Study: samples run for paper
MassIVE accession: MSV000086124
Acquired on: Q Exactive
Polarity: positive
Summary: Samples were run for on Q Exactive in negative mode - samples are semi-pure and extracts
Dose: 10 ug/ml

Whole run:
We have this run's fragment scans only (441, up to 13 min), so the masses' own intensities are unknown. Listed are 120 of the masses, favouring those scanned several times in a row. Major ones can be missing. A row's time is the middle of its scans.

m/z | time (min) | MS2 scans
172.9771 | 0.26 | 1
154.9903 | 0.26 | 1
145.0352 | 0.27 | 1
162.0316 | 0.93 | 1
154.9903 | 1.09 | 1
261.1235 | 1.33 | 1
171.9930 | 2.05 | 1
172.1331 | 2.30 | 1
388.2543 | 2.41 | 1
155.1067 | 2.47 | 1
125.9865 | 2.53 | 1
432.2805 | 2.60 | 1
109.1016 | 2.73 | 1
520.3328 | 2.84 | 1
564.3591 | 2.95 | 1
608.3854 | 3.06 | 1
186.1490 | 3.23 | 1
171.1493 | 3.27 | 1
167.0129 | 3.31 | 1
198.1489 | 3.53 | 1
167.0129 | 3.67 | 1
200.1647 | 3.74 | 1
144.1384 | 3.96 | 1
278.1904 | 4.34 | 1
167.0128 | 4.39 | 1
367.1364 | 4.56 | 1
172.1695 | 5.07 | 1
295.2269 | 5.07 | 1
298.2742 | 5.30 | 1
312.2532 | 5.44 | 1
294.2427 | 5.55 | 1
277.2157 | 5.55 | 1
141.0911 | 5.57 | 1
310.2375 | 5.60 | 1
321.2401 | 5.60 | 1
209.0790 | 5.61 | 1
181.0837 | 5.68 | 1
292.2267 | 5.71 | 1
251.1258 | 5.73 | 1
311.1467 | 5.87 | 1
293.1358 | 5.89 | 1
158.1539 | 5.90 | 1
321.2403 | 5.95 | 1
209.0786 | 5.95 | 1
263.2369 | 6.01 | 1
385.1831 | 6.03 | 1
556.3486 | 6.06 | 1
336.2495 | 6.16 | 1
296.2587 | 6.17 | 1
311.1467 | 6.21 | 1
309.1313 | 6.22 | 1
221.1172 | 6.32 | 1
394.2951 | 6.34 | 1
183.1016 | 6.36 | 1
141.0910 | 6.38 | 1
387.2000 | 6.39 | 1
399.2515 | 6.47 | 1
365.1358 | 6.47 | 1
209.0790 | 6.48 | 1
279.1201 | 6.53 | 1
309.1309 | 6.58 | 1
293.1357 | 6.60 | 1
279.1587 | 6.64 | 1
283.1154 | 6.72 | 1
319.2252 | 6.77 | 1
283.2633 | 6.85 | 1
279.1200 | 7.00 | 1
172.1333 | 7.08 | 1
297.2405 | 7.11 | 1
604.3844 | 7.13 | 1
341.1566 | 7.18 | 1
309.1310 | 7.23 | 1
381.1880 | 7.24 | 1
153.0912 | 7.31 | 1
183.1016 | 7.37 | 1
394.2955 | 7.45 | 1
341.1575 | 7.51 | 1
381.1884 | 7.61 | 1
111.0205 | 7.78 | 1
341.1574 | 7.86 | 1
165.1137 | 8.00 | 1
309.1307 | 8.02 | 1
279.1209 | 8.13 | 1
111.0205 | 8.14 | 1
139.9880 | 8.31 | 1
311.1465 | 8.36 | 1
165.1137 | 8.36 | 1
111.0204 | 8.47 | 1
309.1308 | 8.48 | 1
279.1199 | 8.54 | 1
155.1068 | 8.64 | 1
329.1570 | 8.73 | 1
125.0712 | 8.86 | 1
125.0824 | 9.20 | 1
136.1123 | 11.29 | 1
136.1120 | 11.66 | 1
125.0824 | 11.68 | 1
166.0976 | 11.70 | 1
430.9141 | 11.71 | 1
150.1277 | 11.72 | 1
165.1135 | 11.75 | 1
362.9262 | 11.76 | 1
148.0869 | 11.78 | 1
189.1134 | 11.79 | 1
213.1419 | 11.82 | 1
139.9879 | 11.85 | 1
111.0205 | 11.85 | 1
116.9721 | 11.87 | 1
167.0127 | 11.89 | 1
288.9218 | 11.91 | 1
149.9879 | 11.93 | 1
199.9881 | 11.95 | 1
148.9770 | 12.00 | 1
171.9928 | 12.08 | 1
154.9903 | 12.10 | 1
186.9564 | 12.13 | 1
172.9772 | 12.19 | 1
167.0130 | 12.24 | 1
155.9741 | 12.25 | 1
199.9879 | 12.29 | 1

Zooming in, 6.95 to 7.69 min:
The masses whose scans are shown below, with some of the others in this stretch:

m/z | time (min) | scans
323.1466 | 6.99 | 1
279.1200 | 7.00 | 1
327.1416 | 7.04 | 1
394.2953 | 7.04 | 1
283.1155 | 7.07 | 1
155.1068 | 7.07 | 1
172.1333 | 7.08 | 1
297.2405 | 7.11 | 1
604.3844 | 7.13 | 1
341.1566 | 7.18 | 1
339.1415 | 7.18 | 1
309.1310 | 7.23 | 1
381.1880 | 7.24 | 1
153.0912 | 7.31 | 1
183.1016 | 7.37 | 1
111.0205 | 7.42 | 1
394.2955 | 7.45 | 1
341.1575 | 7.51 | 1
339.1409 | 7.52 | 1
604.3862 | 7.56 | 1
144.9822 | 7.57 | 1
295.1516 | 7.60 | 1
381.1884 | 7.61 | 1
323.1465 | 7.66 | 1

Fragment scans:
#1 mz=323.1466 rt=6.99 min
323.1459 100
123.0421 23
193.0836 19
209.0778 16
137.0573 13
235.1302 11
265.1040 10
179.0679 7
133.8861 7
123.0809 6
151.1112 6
Ion formula probably C15H24NaO6+. This spectrum alone may not be enough to confirm it.
Peak formulas, by exact mass:
- 123.0421 = C5H8NaO2+
- 123.0809 = C8H11O+
- 137.0573 = C6H10NaO2+
- 179.0679 = C8H12NaO3+
- 193.0836 = C9H14NaO3+
- 323.1459 = C15H24NaO6+ (precursor)

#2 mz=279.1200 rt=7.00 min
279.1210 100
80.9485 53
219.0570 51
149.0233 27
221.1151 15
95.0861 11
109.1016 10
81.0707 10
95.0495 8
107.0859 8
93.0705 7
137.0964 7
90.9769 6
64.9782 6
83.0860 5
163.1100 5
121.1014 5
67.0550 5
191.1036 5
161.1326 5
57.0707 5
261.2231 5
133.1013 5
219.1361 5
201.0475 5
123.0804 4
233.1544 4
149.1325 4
By mass alone: 149.1325 C11H17+, 137.0964 C9H13O+, 133.1013 C10H13+, 121.1014 C9H13+, 109.1016 C8H13+, 107.0859 C8H11+, 95.0861 C7H11+, 95.0495 C6H7O+, 93.0705 C7H9+, 83.0860 C6H11+, 81.0707 C6H9+, 67.0550 C5H7+, 57.0707 C4H9+. Formula: undetermined. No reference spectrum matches.

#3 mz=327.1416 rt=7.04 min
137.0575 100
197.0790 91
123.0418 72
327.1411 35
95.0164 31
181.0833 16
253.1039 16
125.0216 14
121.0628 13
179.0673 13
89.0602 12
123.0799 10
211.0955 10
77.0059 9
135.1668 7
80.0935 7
Ion C14H24NaO7+, likely [M+Na]+ of C14H24O7; structure open.
Peak formulas, by exact mass:
- 89.0602 = C4H9O2+
- 121.0628 = C6H10NaO+
- 123.0418 = C5H8NaO2+
- 125.0216 = C4H6NaO3+
- 137.0575 = C6H10NaO2+
- 181.0833 = C8H14NaO3+
- 197.0790 = C8H14NaO4+
- 211.0955 = C9H16NaO4+
- 327.1411 = C14H24NaO7+ (precursor)

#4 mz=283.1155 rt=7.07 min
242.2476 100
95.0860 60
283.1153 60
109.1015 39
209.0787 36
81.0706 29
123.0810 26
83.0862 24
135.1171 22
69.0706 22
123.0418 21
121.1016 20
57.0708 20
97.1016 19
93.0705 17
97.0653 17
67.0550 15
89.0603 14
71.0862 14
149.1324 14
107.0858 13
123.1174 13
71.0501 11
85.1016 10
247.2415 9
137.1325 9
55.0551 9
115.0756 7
Ion C12H20NaO6+, likely [M+Na]+ of C12H20O6; structure open.
Peak formulas, by exact mass:
- 55.0551 = C4H7+
- 57.0708 = C4H9+
- 67.0550 = C5H7+
- 69.0706 = C5H9+
- 71.0501 = C4H7O+
- 71.0862 = C5H11+
- 81.0706 = C6H9+
- 83.0862 = C6H11+
- 85.1016 = C6H13+
- 89.0603 = C4H9O2+
- 93.0705 = C7H9+
- 95.0860 = C7H11+
- 97.0653 = C6H9O+
- 97.1016 = C7H13+
- 107.0858 = C8H11+
- 109.1015 = C8H13+
- 115.0756 = C6H11O2+
- 121.1016 = C9H13+
- 123.0418 = C5H8NaO2+
- 123.0810 = C8H11O+
- 123.1174 = C9H15+
- 135.1171 = C10H15+
- 137.1325 = C10H17+
- 209.0787 = C9H14NaO4+ (loss of C3H6O2)
- 283.1153 = C12H20NaO6+ (precursor)

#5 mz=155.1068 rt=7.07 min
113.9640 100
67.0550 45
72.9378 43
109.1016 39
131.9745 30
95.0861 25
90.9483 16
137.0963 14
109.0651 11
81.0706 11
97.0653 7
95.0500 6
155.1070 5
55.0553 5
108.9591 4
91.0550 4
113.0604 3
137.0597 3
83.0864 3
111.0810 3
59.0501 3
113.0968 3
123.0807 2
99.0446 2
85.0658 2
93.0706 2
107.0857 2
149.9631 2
Ion C9H15O2+, likely [M+H]+ of C9H14O2; structure open. Some main peaks are unassigned, so the spectrum may be mixed.

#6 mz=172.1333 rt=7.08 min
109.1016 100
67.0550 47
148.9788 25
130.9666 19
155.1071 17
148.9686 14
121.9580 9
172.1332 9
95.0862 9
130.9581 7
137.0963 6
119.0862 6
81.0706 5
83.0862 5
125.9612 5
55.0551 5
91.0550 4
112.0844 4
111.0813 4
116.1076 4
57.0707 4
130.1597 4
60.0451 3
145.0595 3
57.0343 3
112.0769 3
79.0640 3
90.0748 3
Comes out with scan 5, and together they fit one molecule, C9H14O2, as [M+H]+ there and [M+NH4]+ here. So this ion is probably C9H18NO2+.
Peak formulas, by exact mass:
- 55.0551 = C4H7+
- 67.0550 = C5H7+
- 81.0706 = C6H9+ (loss of C3H9NO2)
- 83.0862 = C6H11+ (loss of C3H7NO2)
- 91.0550 = C7H7+
- 95.0862 = C7H11+ (loss of C2H7NO2)
- 109.1016 = C8H13+ (loss of CH5NO2)
- 119.0862 = C9H11+ (loss of 2 H2O + NH3)
- 137.0963 = C9H13O+ (loss of H2O + NH3)
- 155.1071 = C9H15O2+ (loss of NH3)
- 172.1332 = C9H18NO2+ (precursor)

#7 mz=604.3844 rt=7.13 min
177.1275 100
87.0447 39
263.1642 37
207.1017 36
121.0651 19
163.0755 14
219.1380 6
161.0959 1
Likely Cc1cc(CCC(=O)OCCOCCOCCOC(=O)CCc2cc(C)c(O)c(C(C)(C)C)c2)cc(C(C)(C)C)c1O (C34H50O8, [M+NH4]+). Class: Benzene and substituted derivatives.
Peak formulas, by exact mass:
- 87.0447 = C4H7O2+
- 121.0651 = C8H9O+
- 163.0755 = C10H11O2+
- 177.1275 = C12H17O+ (piece *Cc1cc(C)c(O)c(C(C)(C)C)c1)
- 207.1017 = C12H15O3+
- 219.1380 = C14H19O2+ (piece *C(=O)CCc1cc(C)c(O)c(C(C)(C)C)c1)
- 263.1642 = C16H23O3+ (piece *CCOC(=O)CCc1cc(C)c(O)c(C(C)(C)C)c1)
Structure candidates for C34H50O8 [M+NH4]+, most likely first:
- Cc1cc(CCC(=O)OCCOCCOCCOC(=O)CCc2cc(C)c(O)c(C(C)(C)C)c2)cc(C(C)(C)C)c1O, p=0.85
- other, p=0.15

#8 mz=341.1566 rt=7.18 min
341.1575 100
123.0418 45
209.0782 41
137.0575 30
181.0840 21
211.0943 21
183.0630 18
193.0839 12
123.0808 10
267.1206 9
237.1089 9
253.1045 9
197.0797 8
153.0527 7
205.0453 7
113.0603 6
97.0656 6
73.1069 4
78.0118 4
Ion C15H26NaO7+, likely [M+Na]+ of C15H26O7; structure open.
Peak formulas, by exact mass:
- 97.0656 = C6H9O+
- 113.0603 = C6H9O2+
- 123.0418 = C5H8NaO2+
- 123.0808 = C8H11O+
- 137.0575 = C6H10NaO2+
- 153.0527 = C6H10NaO3+
- 181.0840 = C8H14NaO3+
- 183.0630 = C7H12NaO4+
- 193.0839 = C9H14NaO3+
- 197.0797 = C8H14NaO4+
- 211.0943 = C9H16NaO4+
- 267.1206 = C12H20NaO5+ (loss of C3H6O2)
- 341.1575 = C15H26NaO7+ (precursor)

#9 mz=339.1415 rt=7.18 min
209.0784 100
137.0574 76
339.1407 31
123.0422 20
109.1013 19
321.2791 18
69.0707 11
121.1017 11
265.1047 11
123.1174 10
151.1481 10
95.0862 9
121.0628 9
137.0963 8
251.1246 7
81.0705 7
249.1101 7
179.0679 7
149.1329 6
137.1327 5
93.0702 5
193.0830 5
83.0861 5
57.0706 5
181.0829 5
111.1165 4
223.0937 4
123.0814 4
Ion formula probably C15H24NaO7+.
Peak formulas, by exact mass:
- 57.0706 = C4H9+
- 69.0707 = C5H9+
- 81.0705 = C6H9+
- 83.0861 = C6H11+
- 93.0702 = C7H9+
- 95.0862 = C7H11+
- 109.1013 = C8H13+
- 111.1165 = C8H15+
- 121.0628 = C6H10NaO+
- 121.1017 = C9H13+
- 123.0422 = C5H8NaO2+
- 123.0814 = C8H11O+
- 123.1174 = C9H15+
- 137.0574 = C6H10NaO2+
- 137.0963 = C9H13O+
- 137.1327 = C10H17+
- 149.1329 = C11H17+
- 151.1481 = C11H19+
- 179.0679 = C8H12NaO3+
- 209.0784 = C9H14NaO4+
- 249.1101 = C12H18NaO4+ (loss of C3H6O3)
- 265.1047 = C12H18NaO5+ (loss of C3H6O2)
- 339.1407 = C15H24NaO7+ (precursor)

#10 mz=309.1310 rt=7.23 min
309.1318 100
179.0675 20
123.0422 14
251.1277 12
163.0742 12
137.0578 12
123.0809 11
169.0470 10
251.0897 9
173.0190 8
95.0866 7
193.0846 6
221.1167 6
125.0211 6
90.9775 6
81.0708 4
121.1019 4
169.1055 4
Ion C14H22NaO6+, likely [M+Na]+ of C14H22O6; structure open.
Peak formulas, by exact mass:
- 81.0708 = C6H9+
- 95.0866 = C7H11+
- 121.1019 = C9H13+
- 123.0422 = C5H8NaO2+
- 123.0809 = C8H11O+
- 125.0211 = C4H6NaO3+
- 137.0578 = C6H10NaO2+
- 163.0742 = C8H12NaO2+
- 169.0470 = C6H10NaO4+
- 193.0846 = C9H14NaO3+
- 251.0897 = C11H16NaO5+ (loss of C3H6O)
- 251.1277 = C14H19O4+
- 309.1318 = C14H22NaO6+ (precursor)

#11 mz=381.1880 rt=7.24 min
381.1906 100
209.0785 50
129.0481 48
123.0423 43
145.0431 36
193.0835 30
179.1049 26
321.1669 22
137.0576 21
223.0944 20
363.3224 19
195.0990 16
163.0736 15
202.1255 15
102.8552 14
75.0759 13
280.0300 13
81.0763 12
Ion formula probably C18H30NaO7+. This spectrum alone may not be enough to confirm it.
Peak formulas, by exact mass:
- 123.0423 = C5H8NaO2+
- 137.0576 = C6H10NaO2+
- 163.0736 = C8H12NaO2+
- 179.1049 = C9H16NaO2+
- 193.0835 = C9H14NaO3+
- 195.0990 = C9H16NaO3+
- 209.0785 = C9H14NaO4+
- 223.0944 = C10H16NaO4+
- 381.1906 = C18H30NaO7+ (precursor)

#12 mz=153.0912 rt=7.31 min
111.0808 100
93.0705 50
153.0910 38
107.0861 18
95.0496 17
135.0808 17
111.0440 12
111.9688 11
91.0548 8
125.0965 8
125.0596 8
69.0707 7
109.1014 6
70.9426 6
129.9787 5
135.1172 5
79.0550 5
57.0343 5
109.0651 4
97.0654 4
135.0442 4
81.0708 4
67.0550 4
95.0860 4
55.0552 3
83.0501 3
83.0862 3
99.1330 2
Composition C9H13O2+; not identified further.
Peak formulas, by exact mass:
- 57.0343 = C3H5O+ (loss of C6H8O)
- 69.0707 = C5H9+ (loss of C4H4O2)
- 79.0550 = C6H7+ (loss of C3H6O2)
- 91.0548 = C7H7+ (loss of C2H6O2)
- 93.0705 = C7H9+ (loss of C2H4O2)
- 95.0496 = C6H7O+ (loss of C3H6O)
- 97.0654 = C6H9O+ (loss of C3H4O)
- 107.0861 = C8H11+ (loss of CH2O2)
- 109.0651 = C7H9O+ (loss of C2H4O)
- 109.1014 = C8H13+ (loss of CO2)
- 111.0440 = C6H7O2+ (loss of C3H6)
- 111.0808 = C7H11O+ (loss of C2H2O)
- 125.0596 = C7H9O2+ (loss of C2H4)
- 125.0965 = C8H13O+ (loss of CO)
- 135.0808 = C9H11O+ (loss of H2O)
- 153.0910 = C9H13O2+ (precursor)

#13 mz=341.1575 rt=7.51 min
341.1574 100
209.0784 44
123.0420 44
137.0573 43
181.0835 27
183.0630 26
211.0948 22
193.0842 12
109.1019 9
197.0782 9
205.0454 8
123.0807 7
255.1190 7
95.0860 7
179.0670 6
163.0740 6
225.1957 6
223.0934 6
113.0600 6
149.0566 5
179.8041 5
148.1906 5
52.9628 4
Ion C15H26NaO7+, likely [M+Na]+ of C15H26O7; structure open.
Peak formulas, by exact mass:
- 95.0860 = C7H11+
- 109.1019 = C8H13+
- 113.0600 = C6H9O2+
- 123.0420 = C5H8NaO2+
- 123.0807 = C8H11O+
- 137.0573 = C6H10NaO2+
- 163.0740 = C8H12NaO2+
- 181.0835 = C8H14NaO3+
- 183.0630 = C7H12NaO4+
- 193.0842 = C9H14NaO3+
- 197.0782 = C8H14NaO4+
- 209.0784 = C9H14NaO4+
- 211.0948 = C9H16NaO4+
- 341.1574 = C15H26NaO7+ (precursor)

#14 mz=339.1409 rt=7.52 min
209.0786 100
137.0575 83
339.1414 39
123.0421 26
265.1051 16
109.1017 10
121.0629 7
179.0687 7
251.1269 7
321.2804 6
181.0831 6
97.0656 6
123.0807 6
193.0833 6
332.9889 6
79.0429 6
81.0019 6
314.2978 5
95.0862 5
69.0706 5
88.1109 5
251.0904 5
Ion C15H24NaO7+, likely [M+Na]+ of C15H24O7; structure open.
Peak formulas, by exact mass:
- 69.0706 = C5H9+
- 95.0862 = C7H11+
- 97.0656 = C6H9O+
- 109.1017 = C8H13+
- 121.0629 = C6H10NaO+
- 123.0421 = C5H8NaO2+
- 123.0807 = C8H11O+
- 137.0575 = C6H10NaO2+
- 179.0687 = C8H12NaO3+
- 193.0833 = C9H14NaO3+
- 209.0786 = C9H14NaO4+
- 251.0904 = C11H16NaO5+ (loss of C4H8O2)
- 251.1269 = C12H20NaO4+ (loss of C3H4O3)
- 265.1051 = C12H18NaO5+ (loss of C3H6O2)
- 339.1414 = C15H24NaO7+ (precursor)

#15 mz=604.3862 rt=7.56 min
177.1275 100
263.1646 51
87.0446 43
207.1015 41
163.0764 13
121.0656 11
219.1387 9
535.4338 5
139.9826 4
Likely Cc1cc(CCC(=O)OCCOCCOCCOC(=O)CCc2cc(C)c(O)c(C(C)(C)C)c2)cc(C(C)(C)C)c1O (C34H50O8, [M+NH4]+). Class: Benzene and substituted derivatives.
Peak formulas, by exact mass:
- 87.0446 = C4H7O2+
- 121.0656 = C8H9O+
- 163.0764 = C10H11O2+
- 177.1275 = C12H17O+ (piece *Cc1cc(C)c(O)c(C(C)(C)C)c1)
- 207.1015 = C12H15O3+
- 219.1387 = C14H19O2+ (piece *C(=O)CCc1cc(C)c(O)c(C(C)(C)C)c1)
- 263.1646 = C16H23O3+ (piece *CCOC(=O)CCc1cc(C)c(O)c(C(C)(C)C)c1)
Structure candidates for C34H50O8 [M+NH4]+, most likely first:
- Cc1cc(CCC(=O)OCCOCCOCCOC(=O)CCc2cc(C)c(O)c(C(C)(C)C)c2)cc(C(C)(C)C)c1O, p=0.85
- other, p=0.15

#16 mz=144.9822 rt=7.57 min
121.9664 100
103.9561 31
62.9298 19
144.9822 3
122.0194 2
Likely inorganic or metal-containing ion.

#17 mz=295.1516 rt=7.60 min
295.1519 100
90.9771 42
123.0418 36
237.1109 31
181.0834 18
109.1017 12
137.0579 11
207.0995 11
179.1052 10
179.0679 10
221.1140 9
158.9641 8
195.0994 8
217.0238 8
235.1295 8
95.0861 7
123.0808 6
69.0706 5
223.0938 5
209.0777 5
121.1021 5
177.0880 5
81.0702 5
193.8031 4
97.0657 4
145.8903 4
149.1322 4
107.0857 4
Ion formula probably C14H24NaO5+.
Peak formulas, by exact mass:
- 69.0706 = C5H9+
- 81.0702 = C6H9+
- 95.0861 = C7H11+
- 97.0657 = C6H9O+
- 107.0857 = C8H11+
- 109.1017 = C8H13+
- 121.1021 = C9H13+
- 123.0418 = C5H8NaO2+
- 123.0808 = C8H11O+
- 137.0579 = C6H10NaO2+
- 149.1322 = C11H17+
- 179.0679 = C8H12NaO3+
- 179.1052 = C9H16NaO2+
- 181.0834 = C8H14NaO3+
- 195.0994 = C9H16NaO3+
- 207.0995 = C10H16NaO3+ (loss of C4H8O2)
- 237.1109 = C11H18NaO4+ (loss of C3H6O)
- 295.1519 = C14H24NaO5+ (precursor)

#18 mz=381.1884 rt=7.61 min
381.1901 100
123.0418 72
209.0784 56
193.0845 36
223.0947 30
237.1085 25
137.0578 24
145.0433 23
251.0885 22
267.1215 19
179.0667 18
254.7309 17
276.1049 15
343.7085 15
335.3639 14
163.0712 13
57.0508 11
Ion formula probably C18H30NaO7+. This spectrum alone may not be enough to confirm it.
Peak formulas, by exact mass:
- 123.0418 = C5H8NaO2+
- 137.0578 = C6H10NaO2+
- 193.0845 = C9H14NaO3+
- 209.0784 = C9H14NaO4+
- 223.0947 = C10H16NaO4+
- 267.1215 = C12H20NaO5+
- 381.1901 = C18H30NaO7+ (precursor)

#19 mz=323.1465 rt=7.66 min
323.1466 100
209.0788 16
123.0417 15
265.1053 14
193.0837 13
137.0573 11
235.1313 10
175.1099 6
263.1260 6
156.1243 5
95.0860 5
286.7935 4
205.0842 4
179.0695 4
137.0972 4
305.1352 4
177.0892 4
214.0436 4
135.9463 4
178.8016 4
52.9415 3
Ion formula probably C15H24NaO6+.
Peak formulas, by exact mass:
- 95.0860 = C7H11+
- 123.0417 = C5H8NaO2+
- 137.0573 = C6H10NaO2+
- 137.0972 = C9H13O+
- 175.1099 = C10H16NaO+
- 177.0892 = C9H14NaO2+
- 179.0695 = C8H12NaO3+
- 193.0837 = C9H14NaO3+
- 205.0842 = C10H14NaO3+
- 209.0788 = C9H14NaO4+
- 235.1313 = C12H20NaO3+ (loss of C3H4O3)
- 263.1260 = C13H20NaO4+ (loss of C2H4O2)
- 265.1053 = C12H18NaO5+ (loss of C3H6O)
- 323.1466 = C15H24NaO6+ (precursor)

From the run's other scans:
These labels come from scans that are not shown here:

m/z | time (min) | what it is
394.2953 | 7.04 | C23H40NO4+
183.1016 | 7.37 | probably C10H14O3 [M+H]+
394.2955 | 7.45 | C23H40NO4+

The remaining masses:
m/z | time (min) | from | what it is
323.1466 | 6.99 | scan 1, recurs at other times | tentatively C15H24NaO6+ (perhaps background, or a peak's tail)
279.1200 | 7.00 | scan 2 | unassigned
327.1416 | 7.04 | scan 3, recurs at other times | probably C14H24O7 [M+Na]+ (perhaps background, or a peak's tail)
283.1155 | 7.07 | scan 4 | probably C12H20O6 [M+Na]+
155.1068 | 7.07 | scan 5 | probably C9H14O2 [M+H]+ (the spectrum may be mixed)
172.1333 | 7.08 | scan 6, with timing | probably [M+NH4]+ of the molecule that gives 155.1068 (C9H14O2)
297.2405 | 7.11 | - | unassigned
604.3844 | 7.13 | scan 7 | likely Cc1cc(CCC(=O)OCCOCCOCCOC(=O)CCc2cc(C)c(O)c(C(C)(C)C)c2)cc(C(C)(C)C)c1O, C34H50O8 [M+NH4]+, usually a lab contaminant
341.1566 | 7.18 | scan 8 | probably C15H26O7 [M+Na]+
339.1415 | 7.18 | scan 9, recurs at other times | tentatively C15H24NaO7+ (perhaps background, or a peak's tail)
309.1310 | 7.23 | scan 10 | probably C14H22O6 [M+Na]+
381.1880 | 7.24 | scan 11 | tentatively C18H30NaO7+
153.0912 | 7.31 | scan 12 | C9H13O2+
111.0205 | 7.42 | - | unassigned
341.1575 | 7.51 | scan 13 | probably C15H26O7 [M+Na]+
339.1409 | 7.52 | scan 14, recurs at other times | probably C15H24O7 [M+Na]+ (perhaps background, or a peak's tail)
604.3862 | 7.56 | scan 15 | likely Cc1cc(CCC(=O)OCCOCCOCCOC(=O)CCc2cc(C)c(O)c(C(C)(C)C)c2)cc(C(C)(C)C)c1O, C34H50O8 [M+NH4]+, usually a lab contaminant
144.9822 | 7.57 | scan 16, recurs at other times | probably an inorganic or metal-containing ion (perhaps background, or a peak's tail)
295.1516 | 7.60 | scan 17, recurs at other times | tentatively C14H24NaO5+ (perhaps background, or a peak's tail)
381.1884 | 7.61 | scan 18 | tentatively C18H30NaO7+
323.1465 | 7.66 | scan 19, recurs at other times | tentatively C15H24NaO6+ (perhaps background, or a peak's tail)

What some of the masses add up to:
- At 7.07 min, 2 masses probably come from one molecule, C9H14O2: 155.1068 [M+H]+ and 172.1333 [M+NH4]+.